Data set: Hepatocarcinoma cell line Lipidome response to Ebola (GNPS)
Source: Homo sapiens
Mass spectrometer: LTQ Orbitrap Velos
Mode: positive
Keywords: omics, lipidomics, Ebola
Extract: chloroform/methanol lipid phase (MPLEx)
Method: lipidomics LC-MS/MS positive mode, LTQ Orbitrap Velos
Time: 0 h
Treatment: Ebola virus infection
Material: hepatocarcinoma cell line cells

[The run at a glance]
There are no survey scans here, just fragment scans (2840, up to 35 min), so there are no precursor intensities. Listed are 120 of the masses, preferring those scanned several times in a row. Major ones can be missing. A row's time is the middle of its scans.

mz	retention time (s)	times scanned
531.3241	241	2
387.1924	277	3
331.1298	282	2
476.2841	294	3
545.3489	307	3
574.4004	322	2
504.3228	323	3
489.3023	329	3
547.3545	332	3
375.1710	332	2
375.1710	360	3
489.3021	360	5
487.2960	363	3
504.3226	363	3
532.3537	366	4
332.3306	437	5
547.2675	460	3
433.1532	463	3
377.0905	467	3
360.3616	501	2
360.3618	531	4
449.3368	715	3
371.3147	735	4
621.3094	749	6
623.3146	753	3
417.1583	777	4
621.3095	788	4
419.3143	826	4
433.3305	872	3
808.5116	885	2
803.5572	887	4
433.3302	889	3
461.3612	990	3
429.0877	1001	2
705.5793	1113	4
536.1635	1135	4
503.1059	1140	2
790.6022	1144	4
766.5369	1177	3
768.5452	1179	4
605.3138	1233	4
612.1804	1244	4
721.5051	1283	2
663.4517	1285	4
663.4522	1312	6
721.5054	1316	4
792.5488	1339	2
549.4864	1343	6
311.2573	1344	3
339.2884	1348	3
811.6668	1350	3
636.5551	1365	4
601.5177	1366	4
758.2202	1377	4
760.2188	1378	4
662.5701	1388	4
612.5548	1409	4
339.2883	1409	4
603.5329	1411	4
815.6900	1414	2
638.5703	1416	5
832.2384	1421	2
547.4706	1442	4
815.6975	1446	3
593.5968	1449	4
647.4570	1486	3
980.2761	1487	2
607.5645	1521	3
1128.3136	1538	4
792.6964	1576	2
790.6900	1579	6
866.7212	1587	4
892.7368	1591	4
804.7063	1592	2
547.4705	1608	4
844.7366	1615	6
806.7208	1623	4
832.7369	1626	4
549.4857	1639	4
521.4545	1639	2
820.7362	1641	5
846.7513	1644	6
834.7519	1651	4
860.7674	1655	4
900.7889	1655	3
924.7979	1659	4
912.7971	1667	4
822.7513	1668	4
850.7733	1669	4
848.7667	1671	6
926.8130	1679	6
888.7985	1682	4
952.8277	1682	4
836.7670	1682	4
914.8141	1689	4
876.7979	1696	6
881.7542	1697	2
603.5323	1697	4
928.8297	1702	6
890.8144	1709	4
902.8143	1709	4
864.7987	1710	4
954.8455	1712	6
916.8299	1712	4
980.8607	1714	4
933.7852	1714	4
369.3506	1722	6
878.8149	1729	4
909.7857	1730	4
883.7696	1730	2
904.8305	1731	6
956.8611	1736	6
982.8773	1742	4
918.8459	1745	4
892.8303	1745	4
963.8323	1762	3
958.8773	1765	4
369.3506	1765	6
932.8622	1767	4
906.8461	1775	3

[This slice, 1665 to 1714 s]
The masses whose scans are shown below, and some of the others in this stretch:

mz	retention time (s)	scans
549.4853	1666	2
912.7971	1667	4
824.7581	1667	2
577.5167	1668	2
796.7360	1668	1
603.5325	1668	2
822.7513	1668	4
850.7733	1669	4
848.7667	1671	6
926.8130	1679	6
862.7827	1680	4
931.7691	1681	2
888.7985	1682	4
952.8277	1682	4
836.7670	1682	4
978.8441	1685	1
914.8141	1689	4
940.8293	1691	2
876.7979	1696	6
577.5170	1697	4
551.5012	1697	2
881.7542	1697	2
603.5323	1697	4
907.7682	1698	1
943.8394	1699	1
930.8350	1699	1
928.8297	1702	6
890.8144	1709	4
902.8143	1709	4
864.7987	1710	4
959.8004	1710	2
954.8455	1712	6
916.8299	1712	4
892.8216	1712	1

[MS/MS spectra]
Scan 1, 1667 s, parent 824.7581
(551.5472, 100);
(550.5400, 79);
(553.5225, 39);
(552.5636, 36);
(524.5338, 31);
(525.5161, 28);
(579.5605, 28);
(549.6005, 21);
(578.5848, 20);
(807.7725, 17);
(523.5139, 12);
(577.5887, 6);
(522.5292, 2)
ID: Ion formula probably C51H100NO6+. The selected precursor is its M+2 isotope peak.

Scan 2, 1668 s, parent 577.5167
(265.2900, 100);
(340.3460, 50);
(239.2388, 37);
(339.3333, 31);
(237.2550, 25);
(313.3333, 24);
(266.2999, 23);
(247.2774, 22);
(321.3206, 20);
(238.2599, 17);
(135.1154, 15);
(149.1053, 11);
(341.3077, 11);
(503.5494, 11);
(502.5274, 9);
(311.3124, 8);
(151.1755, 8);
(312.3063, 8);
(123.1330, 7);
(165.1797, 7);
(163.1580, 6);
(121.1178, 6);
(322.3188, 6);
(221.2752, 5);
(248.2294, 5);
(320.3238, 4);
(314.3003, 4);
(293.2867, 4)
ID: Ion formula probably C37H69O4+.

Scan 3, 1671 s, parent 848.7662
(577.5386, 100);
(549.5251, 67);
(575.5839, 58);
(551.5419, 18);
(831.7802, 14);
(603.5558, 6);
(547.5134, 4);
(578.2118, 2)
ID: The ion is C53H102NO6+. This scan alone may not settle the call.

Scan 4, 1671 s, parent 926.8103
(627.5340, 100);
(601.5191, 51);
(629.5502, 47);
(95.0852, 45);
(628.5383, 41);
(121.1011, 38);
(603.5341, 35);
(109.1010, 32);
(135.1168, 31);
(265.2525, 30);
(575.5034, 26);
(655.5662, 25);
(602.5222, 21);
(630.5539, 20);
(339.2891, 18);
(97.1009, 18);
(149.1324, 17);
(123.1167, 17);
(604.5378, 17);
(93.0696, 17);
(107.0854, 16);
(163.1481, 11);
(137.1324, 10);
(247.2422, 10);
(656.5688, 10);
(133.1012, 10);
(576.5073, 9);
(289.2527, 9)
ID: Level 3: TG 56:5 | C59H104O6 | [M+NH4]+.
Peak formulas, by exact mass:
- 93.0696 = C7H9+
- 95.0852 = C7H11+
- 97.1009 = C7H13+
- 107.0854 = C8H11+
- 109.1010 = C8H13+
- 121.1011 = C9H13+
- 123.1167 = C9H15+
- 133.1012 = C10H13+
- 135.1168 = C10H15+
- 137.1324 = C10H17+
- 149.1324 = C11H17+
- 163.1481 = C12H19+
- 247.2422 = C18H31+
- 265.2525 = C18H33O+
- 289.2527 = C20H33O+
- 339.2891 = C21H39O3+
- 575.5034 = C37H67O4+
- 601.5191 = C39H69O4+
- 603.5341 = C39H71O4+
- 627.5340 = C41H71O4+
- 629.5502 = C41H73O4+
- 655.5662 = C43H75O4+

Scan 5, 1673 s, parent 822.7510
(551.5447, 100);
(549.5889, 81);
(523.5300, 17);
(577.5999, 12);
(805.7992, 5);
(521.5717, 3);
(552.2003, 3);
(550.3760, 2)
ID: Ion formula probably C51H100NO6+. This scan alone may not settle the call.

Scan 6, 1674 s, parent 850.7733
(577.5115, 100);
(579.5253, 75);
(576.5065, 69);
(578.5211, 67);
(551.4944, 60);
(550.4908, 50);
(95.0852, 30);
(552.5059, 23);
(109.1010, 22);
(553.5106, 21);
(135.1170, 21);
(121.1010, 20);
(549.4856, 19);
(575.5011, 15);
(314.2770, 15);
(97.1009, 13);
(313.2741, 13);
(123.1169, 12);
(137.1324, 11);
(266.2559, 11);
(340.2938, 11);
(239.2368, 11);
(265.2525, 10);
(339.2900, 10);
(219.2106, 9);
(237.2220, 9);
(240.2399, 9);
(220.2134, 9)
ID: Ion formula probably C53H102NO6+. The selected precursor is its M+2 isotope peak.

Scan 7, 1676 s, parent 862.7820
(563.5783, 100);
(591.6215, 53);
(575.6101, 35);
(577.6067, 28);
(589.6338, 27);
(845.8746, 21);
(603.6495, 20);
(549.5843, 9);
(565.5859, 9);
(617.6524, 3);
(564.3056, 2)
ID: Ion formula probably C54H104NO6+.

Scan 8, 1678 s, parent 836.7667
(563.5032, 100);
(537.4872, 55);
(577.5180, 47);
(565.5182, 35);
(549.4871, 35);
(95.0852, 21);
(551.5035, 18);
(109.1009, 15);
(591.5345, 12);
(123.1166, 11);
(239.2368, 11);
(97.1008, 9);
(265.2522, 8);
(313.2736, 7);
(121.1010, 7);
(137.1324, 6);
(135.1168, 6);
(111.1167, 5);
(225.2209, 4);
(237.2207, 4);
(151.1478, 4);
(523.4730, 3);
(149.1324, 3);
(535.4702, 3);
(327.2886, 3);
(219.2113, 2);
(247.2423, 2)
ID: triacylglycerol; TG 49:1; C52H98O6; [M+NH4]+.
Peak formulas, by exact mass:
- 95.0852 = C7H11+
- 97.1008 = C7H13+
- 109.1009 = C8H13+
- 111.1167 = C8H15+
- 121.1010 = C9H13+
- 123.1166 = C9H15+
- 135.1168 = C10H15+
- 137.1324 = C10H17+
- 225.2209 = C15H29O+
- 239.2368 = C16H31O+
- 265.2522 = C18H33O+
- 313.2736 = C19H37O3+
- 537.4872 = C34H65O4+
- 549.4871 = C35H65O4+
- 551.5035 = C35H67O4+
- 563.5032 = C36H67O4+
- 565.5182 = C36H69O4+
- 577.5180 = C37H69O4+
- 591.5345 = C38H71O4+

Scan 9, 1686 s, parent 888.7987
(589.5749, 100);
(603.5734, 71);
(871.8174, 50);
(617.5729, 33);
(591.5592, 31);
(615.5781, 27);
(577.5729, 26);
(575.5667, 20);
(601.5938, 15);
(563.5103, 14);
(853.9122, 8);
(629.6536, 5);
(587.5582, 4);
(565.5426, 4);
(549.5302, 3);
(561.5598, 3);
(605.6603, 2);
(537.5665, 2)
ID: Ion formula probably C56H106NO6+. This scan alone may not settle the call.

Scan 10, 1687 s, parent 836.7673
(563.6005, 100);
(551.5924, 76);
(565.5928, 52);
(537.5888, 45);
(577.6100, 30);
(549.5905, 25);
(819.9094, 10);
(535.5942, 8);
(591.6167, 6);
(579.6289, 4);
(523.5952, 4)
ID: The ion is C52H102NO6+. This scan alone may not settle the call.

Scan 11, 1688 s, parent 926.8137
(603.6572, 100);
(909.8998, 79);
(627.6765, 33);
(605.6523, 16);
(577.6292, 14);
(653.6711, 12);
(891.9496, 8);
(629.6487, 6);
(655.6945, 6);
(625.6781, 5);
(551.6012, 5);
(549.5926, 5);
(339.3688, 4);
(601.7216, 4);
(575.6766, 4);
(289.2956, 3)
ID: Ion formula probably C59H108NO6+.

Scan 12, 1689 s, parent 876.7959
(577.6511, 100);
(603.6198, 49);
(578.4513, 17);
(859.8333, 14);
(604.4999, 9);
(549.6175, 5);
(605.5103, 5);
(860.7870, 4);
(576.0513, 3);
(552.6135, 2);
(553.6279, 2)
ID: The ion is C55H106NO6+. Confidence 0.98. Likely class: Glycerolipids. This scan alone may not settle the call.
Peak formulas, by exact mass:
- 578.4513 = C35H62O6+•

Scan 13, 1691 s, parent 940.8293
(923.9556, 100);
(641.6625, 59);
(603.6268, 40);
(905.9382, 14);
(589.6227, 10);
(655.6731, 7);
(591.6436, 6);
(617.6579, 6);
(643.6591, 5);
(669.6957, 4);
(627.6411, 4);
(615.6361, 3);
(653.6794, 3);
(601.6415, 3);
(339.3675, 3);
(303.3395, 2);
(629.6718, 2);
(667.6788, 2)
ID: Ion formula probably C60H110NO6+. This scan alone may not settle the call. Much of the strong signal is not assigned to this ion.

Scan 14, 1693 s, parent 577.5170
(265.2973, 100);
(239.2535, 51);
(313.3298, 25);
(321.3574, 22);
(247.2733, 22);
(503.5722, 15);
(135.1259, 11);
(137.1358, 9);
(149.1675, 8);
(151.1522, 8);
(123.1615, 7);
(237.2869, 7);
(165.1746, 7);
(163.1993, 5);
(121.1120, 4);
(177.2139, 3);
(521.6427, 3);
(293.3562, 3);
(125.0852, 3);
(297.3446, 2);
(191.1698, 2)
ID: The ion is C37H69O4+. This scan alone may not settle the call.

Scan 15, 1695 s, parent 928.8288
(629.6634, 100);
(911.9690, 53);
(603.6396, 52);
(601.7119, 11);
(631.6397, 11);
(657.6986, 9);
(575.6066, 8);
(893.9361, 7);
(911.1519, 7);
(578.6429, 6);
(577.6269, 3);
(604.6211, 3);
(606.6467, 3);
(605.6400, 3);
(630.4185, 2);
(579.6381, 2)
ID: Ion formula probably C59H110NO6+.

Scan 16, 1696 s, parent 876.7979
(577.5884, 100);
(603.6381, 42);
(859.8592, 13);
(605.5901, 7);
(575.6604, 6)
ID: The ion is C55H106NO6+. This scan alone may not settle the call.

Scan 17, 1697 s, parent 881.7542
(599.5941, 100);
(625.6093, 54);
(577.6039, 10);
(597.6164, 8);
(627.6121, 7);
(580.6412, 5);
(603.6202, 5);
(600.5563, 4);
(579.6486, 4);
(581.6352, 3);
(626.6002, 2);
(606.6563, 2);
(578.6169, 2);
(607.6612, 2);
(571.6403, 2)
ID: The ion is C55H102NaO6+. This scan alone may not settle the call.

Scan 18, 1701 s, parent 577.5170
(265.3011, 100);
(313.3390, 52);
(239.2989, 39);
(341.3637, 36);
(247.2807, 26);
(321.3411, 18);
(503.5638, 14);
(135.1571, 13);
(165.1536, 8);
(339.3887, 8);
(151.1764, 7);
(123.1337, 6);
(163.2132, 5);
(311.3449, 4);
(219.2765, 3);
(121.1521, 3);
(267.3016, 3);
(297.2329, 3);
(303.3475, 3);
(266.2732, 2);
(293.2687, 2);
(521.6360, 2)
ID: The ion is C37H69O4+. This scan alone may not settle the call.

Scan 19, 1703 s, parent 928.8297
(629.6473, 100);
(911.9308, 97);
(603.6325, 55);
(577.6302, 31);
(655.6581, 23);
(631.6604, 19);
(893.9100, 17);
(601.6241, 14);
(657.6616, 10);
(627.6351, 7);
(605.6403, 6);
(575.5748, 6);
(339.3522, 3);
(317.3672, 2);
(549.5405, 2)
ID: Ion formula probably C59H110NO6+. This scan alone may not settle the call. Confidence 0.81.
Peak formulas, by exact mass:
- 575.5748 = C39H75O2+
- 577.6302 = C40H81O+
- 655.6581 = C42H87O4+

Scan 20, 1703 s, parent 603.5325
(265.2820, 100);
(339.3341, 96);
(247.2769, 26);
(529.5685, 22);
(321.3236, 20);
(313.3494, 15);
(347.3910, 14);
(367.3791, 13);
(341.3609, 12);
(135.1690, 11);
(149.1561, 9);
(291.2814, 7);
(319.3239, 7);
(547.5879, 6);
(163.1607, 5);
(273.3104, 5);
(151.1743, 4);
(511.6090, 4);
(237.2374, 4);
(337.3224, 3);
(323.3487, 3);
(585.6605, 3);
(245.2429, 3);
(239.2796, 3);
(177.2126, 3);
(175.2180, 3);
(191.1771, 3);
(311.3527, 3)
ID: Ion formula probably C39H71O4+.

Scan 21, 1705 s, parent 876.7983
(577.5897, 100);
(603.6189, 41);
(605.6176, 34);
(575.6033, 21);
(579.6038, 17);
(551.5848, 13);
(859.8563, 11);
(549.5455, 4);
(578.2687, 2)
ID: The ion is C55H106NO6+. This scan alone may not settle the call.

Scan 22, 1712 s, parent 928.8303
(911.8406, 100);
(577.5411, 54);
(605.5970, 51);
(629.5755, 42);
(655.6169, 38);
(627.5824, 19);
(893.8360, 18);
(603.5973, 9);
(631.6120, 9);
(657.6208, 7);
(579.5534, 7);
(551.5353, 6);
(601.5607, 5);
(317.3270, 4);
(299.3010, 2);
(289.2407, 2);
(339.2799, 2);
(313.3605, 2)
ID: The ion is C59H110NO6+. This scan alone may not settle the call.

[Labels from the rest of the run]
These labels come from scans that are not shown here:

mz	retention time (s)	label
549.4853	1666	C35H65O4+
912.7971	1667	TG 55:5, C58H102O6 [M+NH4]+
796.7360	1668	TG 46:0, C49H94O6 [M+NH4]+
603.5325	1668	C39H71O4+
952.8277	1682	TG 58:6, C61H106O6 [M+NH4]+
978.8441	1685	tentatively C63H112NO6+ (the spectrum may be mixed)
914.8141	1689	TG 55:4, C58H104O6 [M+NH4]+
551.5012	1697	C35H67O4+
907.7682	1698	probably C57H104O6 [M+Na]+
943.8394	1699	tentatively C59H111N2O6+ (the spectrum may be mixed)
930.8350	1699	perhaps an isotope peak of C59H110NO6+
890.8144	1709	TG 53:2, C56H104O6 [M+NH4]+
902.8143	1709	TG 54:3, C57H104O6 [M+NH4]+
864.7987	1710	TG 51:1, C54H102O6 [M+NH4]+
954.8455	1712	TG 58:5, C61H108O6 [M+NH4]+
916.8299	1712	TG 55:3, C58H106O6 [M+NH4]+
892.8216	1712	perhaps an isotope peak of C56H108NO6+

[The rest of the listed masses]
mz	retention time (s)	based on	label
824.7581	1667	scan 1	perhaps an isotope peak of C51H100NO6+
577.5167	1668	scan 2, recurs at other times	tentatively C37H69O4+ (perhaps background, or a peak's tail)
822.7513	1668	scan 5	tentatively C51H100NO6+
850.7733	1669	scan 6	perhaps an isotope peak of C53H102NO6+
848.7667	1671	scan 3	probably C53H102NO6+
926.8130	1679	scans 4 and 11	TG 56:5, C59H104O6 [M+NH4]+
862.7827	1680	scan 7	tentatively C54H104NO6+
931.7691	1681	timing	probably [M+Na]+ of the molecule that gives 926.8130 (TG 56:5)
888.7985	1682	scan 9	tentatively C56H106NO6+
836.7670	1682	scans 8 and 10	TG 49:1, C52H98O6 [M+NH4]+
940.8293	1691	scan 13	tentatively C60H110NO6+ (the spectrum may be mixed)
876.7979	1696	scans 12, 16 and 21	probably C55H106NO6+
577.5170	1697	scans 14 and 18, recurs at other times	probably C37H69O4+ (perhaps background, or a peak's tail)
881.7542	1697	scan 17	probably C55H102NaO6+
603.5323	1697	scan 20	tentatively C39H71O4+
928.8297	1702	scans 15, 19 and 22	tentatively C59H110NO6+
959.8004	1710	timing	probably [M+Na]+ of the molecule that gives 954.8455 (TG 58:5)

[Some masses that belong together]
- At 1679 s, 2 masses probably come from one molecule, TG 56:5 (C59H104O6): 926.8130 [M+NH4]+ and 931.7691 [M+Na]+.
- At 1712 s, 2 masses probably come from one molecule, TG 58:5 (C61H108O6): 954.8455 [M+NH4]+ and 959.8004 [M+Na]+.